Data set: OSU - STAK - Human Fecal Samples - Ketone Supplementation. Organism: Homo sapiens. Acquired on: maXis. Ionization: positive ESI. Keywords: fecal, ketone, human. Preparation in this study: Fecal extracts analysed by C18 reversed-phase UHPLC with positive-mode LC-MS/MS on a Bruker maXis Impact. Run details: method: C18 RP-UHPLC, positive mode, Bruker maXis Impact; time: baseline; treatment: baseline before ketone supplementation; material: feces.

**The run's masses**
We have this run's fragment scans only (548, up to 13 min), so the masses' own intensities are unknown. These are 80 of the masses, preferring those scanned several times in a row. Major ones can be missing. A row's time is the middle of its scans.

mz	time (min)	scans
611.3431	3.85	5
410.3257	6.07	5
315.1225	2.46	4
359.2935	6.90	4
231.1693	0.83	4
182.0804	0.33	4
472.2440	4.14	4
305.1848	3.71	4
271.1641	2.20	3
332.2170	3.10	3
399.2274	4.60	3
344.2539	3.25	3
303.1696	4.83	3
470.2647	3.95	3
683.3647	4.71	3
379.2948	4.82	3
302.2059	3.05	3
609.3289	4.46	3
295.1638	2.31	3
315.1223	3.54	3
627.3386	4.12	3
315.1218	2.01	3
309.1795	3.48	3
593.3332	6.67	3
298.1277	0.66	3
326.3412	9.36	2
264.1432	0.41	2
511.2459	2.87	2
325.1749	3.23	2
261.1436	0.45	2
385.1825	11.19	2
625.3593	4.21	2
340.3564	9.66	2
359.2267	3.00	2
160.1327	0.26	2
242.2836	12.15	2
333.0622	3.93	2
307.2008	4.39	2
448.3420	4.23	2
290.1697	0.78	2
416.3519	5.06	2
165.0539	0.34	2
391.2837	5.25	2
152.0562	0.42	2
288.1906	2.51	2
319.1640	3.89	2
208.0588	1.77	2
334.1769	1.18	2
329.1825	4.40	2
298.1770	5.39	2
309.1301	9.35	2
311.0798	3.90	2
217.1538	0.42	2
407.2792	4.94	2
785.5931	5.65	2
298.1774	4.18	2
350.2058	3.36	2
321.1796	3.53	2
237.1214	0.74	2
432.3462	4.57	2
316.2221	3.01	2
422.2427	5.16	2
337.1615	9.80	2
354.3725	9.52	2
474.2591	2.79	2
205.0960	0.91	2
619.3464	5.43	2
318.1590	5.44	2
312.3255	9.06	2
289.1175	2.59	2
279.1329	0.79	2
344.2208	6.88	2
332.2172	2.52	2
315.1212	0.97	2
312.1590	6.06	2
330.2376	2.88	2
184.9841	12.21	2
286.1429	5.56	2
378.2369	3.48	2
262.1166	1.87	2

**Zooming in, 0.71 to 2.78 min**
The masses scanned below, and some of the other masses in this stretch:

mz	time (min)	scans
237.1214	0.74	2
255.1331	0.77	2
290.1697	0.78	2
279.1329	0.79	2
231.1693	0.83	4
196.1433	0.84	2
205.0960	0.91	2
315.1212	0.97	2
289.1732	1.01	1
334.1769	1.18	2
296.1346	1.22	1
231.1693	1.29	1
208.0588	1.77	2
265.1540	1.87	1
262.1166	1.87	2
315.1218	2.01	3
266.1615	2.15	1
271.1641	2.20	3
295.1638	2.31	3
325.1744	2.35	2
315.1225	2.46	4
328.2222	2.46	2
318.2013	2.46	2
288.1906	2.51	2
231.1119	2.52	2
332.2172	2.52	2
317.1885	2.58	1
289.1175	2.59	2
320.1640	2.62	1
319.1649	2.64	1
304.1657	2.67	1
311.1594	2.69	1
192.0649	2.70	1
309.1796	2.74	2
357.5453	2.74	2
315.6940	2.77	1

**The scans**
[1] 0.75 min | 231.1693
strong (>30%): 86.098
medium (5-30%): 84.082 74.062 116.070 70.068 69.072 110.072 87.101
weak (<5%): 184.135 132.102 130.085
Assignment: The ion is C11H23N2O3+. A better scan would help confirm this.

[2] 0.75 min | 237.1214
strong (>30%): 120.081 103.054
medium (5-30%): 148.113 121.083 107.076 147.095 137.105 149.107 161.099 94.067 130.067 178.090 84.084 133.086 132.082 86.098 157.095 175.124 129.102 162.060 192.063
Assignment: Likely formula C12H16N2O3 ([M+H]+, ion C12H17N2O3+). A better scan would help confirm this. (p = 0.89).
Peaks:
  103.054 C8H7+
  120.081 C8H10N+
  129.102 C6H13N2O+
  148.113 C10H14N+
  149.107 C9H13N2+

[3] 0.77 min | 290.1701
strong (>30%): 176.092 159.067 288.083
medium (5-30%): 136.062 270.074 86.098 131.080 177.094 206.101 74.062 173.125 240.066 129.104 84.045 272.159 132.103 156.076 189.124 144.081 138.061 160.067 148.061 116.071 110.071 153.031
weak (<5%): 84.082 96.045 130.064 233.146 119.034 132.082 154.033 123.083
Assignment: Fragments with one fitting formula: 156.076 C6H10N3O2+, 116.071 C5H10NO2+. Formula: undetermined. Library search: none.

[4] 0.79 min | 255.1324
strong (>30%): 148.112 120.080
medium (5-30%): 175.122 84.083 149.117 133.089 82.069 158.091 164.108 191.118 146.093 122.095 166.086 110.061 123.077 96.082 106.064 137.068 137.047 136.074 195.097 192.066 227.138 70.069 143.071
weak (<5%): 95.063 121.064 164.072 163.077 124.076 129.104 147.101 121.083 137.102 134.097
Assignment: Ion formula probably C12H19N2O4+. This ion alone may not settle the call. (p = 0.79).
Peaks:
  106.064 C7H8N+
  120.080 C8H10N+
  121.064 C8H9O+
  122.095 C8H12N+
  123.077 C3H11N2O3+
  124.076 C7H10NO+
  133.089 C9H11N+•
  147.101 C7H15O3+
  148.112 C10H14N+
  166.086 C9H12NO2+
  175.122 C11H15N2+
  191.118 C11H15N2O+
  192.066 C10H10NO3+
  227.138 C11H19N2O3+

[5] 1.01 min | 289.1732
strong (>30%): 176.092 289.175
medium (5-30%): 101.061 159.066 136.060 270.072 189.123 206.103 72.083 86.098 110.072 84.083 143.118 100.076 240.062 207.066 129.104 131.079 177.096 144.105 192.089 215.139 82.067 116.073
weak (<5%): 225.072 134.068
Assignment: Formula: undetermined. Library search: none.

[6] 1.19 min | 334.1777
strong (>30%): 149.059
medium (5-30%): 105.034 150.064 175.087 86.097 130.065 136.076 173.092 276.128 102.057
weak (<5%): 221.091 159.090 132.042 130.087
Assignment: Fragments with one fitting formula: 136.076 C8H10NO+, 130.065 C9H8N+, 86.097 C5H12N+. Formula: undetermined. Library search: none.

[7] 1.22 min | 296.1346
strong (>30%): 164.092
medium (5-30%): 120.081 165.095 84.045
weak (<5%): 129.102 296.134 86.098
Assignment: Tentatively N6,N6-Dimethyladenosine, CN(C)c1ncnc2c1ncn2C1OC(CO)C(O)C1O or a related isomer (C12H17N5O4, [M+H]+). (p = 0.63). Likely class: Purine nucleosides.
Peaks:
  84.045 C4H6NO+
  120.081 C8H10N+
  129.102 C6H13N2O+
  296.134 C12H18N5O4+ (precursor)

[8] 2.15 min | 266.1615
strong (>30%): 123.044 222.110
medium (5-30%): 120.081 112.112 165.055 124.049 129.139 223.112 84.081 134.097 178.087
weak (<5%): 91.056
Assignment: Fragments with one fitting formula: 134.097 C9H12N+, 129.139 C7H17N2+, 120.081 C8H10N+, 112.112 C7H14N+, 84.081 C5H10N+. Ranked ion formulas (unconfirmed): C12H20N5O2+ 0.10. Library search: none.

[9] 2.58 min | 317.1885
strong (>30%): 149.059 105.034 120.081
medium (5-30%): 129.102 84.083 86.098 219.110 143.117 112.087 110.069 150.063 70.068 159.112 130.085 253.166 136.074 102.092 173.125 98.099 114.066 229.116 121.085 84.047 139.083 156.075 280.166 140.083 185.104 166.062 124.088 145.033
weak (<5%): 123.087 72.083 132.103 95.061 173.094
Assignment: Fragments with one fitting formula: 129.102 C6H13N2O+, 102.092 C5H12NO+. Formula: undetermined. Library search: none.

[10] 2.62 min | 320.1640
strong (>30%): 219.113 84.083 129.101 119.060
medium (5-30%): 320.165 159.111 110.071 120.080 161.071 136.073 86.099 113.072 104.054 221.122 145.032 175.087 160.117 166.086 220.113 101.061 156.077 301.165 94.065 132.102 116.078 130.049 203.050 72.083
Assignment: Ion formula probably C13H26N3O4S+. This spectrum alone may not be enough to confirm it. (p = 0.61).
Peaks:
  94.065 C6H8N+
  110.071 C5H8N3+
  113.072 C5H9N2O+
  119.060 C7H7N2+
  120.080 C8H10N+
  129.101 C6H13N2O+
  132.102 C6H14NO2+
  145.032 C6H9O2S+
  156.077 C6H10N3O2+
  161.071 C9H9N2O+
  166.086 C9H12NO2+
  219.113 C12H15N2O2+
  320.165 C13H26N3O4S+ (precursor)

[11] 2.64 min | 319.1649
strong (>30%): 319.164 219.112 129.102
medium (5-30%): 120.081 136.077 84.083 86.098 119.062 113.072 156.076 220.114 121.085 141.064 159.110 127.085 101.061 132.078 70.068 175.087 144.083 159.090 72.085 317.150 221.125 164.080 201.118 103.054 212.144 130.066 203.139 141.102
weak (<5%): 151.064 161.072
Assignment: Likely formula C17H22N2O4 ([M+H]+, ion C17H23N2O4+). (p = 0.77).
Peaks:
  103.054 C8H7+
  120.081 C8H10N+
  127.085 C6H11N2O+
  129.102 C6H13N2O+
  130.066 C9H8N+
  141.102 C7H13N2O+
  175.087 C10H11N2O+
  203.139 C9H19N2O3+
  219.112 C12H15N2O2+
  319.164 C17H23N2O4+ (precursor)

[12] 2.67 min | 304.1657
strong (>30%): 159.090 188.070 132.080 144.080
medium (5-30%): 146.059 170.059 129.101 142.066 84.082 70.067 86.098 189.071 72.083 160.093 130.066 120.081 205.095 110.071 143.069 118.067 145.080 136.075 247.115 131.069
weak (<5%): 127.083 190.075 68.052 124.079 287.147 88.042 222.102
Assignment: Tentatively Val-trp, CC(C)C(N)C(=O)NC(Cc1c[nH]c2ccccc12)C(=O)O or a related isomer (C16H21N3O3, [M+H]+). (p = 0.60).
Peaks:
  110.071 C5H8N3+
  120.081 C8H10N+
  129.101 C6H13N2O+
  132.080 C9H10N+
  136.075 C8H10NO+
  144.080 C10H10N+
  146.059 C9H8NO+
  159.090 C10H11N2+
  170.059 C11H8NO+
  188.070 C11H10NO2+
  205.095 C11H13N2O2+
  222.102 C14H12N3+

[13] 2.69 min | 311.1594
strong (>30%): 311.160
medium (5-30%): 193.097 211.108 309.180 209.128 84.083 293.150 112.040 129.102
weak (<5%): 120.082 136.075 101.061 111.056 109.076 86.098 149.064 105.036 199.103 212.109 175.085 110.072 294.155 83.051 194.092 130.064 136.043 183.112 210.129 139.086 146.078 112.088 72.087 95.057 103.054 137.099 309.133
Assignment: Precursor loses H2O to 293.150. Fragments with one fitting formula: 130.064 C9H8N+, 129.102 C6H13N2O+, 112.040 C5H6NO2+, 111.056 C5H7N2O+, 109.076 C6H9N2+, 103.054 C8H7+. Formula: undetermined. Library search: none.

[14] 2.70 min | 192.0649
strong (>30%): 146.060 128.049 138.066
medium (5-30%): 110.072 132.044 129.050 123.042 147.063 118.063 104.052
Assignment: [M+H]+ of C10H9NO3, probably (2-oxo-2,3-dihydro-1H-indol-3-yl)acetic acid, O=C(O)CC1C(O)=Nc2ccccc21. (p = 0.85).
Structure candidates for C10H9NO3 [M+H]+, most likely first:
  (2-oxo-2,3-dihydro-1H-indol-3-yl)acetic acid, O=C(O)CC1C(O)=Nc2ccccc21: 0.85
  not listed: 0.15
Peaks:
  128.049 C9H6N+
  132.044 C8H6NO+
  146.060 C9H8NO+

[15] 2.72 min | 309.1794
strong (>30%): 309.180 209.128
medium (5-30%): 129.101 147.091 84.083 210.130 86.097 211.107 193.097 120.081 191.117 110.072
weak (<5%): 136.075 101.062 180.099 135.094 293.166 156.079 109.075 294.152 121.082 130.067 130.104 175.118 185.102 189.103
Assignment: Ion formula probably C16H25N2O4+. (p = 0.64).
Peaks:
  86.097 C5H12N+
  109.075 C6H9N2+
  120.081 C8H10N+
  129.101 C6H13N2O+
  136.075 C8H10NO+
  147.091 C9H11N2+
  156.079 C11H10N+
  189.103 C11H13N2O+
  191.117 C11H15N2O+
  193.097 C10H13N2O2+
  209.128 C11H17N2O2+
  211.107 C10H15N2O3+
  309.180 C16H25N2O4+ (precursor)

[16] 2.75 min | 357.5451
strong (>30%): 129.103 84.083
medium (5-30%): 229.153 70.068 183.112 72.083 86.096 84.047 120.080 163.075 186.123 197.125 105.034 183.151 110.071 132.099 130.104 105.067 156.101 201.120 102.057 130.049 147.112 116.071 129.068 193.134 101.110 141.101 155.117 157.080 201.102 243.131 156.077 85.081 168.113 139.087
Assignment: Fragments with one fitting formula: 147.112 C6H15N2O2+, 139.087 C7H11N2O+, 130.049 C5H8NO3+, 129.103 C6H13N2O+, 120.080 C8H10N+, 116.071 C5H10NO2+, 86.096 C5H12N+. Formula: undetermined. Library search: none.

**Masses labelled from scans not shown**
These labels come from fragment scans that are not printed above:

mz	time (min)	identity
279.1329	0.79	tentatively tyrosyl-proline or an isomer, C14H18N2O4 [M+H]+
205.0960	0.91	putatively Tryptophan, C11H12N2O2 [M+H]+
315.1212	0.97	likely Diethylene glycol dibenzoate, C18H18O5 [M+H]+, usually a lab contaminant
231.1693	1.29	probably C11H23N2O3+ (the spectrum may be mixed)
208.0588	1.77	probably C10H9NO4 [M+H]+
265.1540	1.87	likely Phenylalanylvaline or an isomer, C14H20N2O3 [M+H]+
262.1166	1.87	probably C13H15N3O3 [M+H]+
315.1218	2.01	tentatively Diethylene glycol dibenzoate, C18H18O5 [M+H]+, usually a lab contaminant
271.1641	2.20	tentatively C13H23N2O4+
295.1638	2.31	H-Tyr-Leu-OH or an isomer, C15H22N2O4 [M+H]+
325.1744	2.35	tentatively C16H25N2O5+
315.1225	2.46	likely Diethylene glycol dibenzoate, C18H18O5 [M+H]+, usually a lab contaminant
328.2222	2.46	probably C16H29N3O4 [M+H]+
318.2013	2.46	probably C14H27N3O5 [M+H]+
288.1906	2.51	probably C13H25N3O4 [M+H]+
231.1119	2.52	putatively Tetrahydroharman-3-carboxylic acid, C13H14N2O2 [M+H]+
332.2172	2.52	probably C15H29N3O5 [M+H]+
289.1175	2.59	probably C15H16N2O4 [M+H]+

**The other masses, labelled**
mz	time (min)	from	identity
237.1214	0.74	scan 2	probably C12H16N2O3 [M+H]+
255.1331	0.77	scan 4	tentatively C12H19N2O4+
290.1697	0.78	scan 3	unlabelled
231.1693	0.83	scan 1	probably C11H23N2O3+
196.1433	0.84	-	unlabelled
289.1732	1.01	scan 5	unlabelled
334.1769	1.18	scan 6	unlabelled
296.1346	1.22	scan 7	tentatively N6,N6-Dimethyladenosine or an isomer, C12H17N5O4 [M+H]+
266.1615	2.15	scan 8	unlabelled
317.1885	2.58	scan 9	unlabelled
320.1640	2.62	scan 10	tentatively C13H26N3O4S+
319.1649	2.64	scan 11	probably C17H22N2O4 [M+H]+
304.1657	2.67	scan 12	tentatively Val-trp or an isomer, C16H21N3O3 [M+H]+
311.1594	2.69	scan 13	unlabelled
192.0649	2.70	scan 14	likely (2-oxo-2,3-dihydro-1H-indol-3-yl)acetic acid, C10H9NO3 [M+H]+
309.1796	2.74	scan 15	tentatively C16H25N2O4+
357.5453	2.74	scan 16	unlabelled
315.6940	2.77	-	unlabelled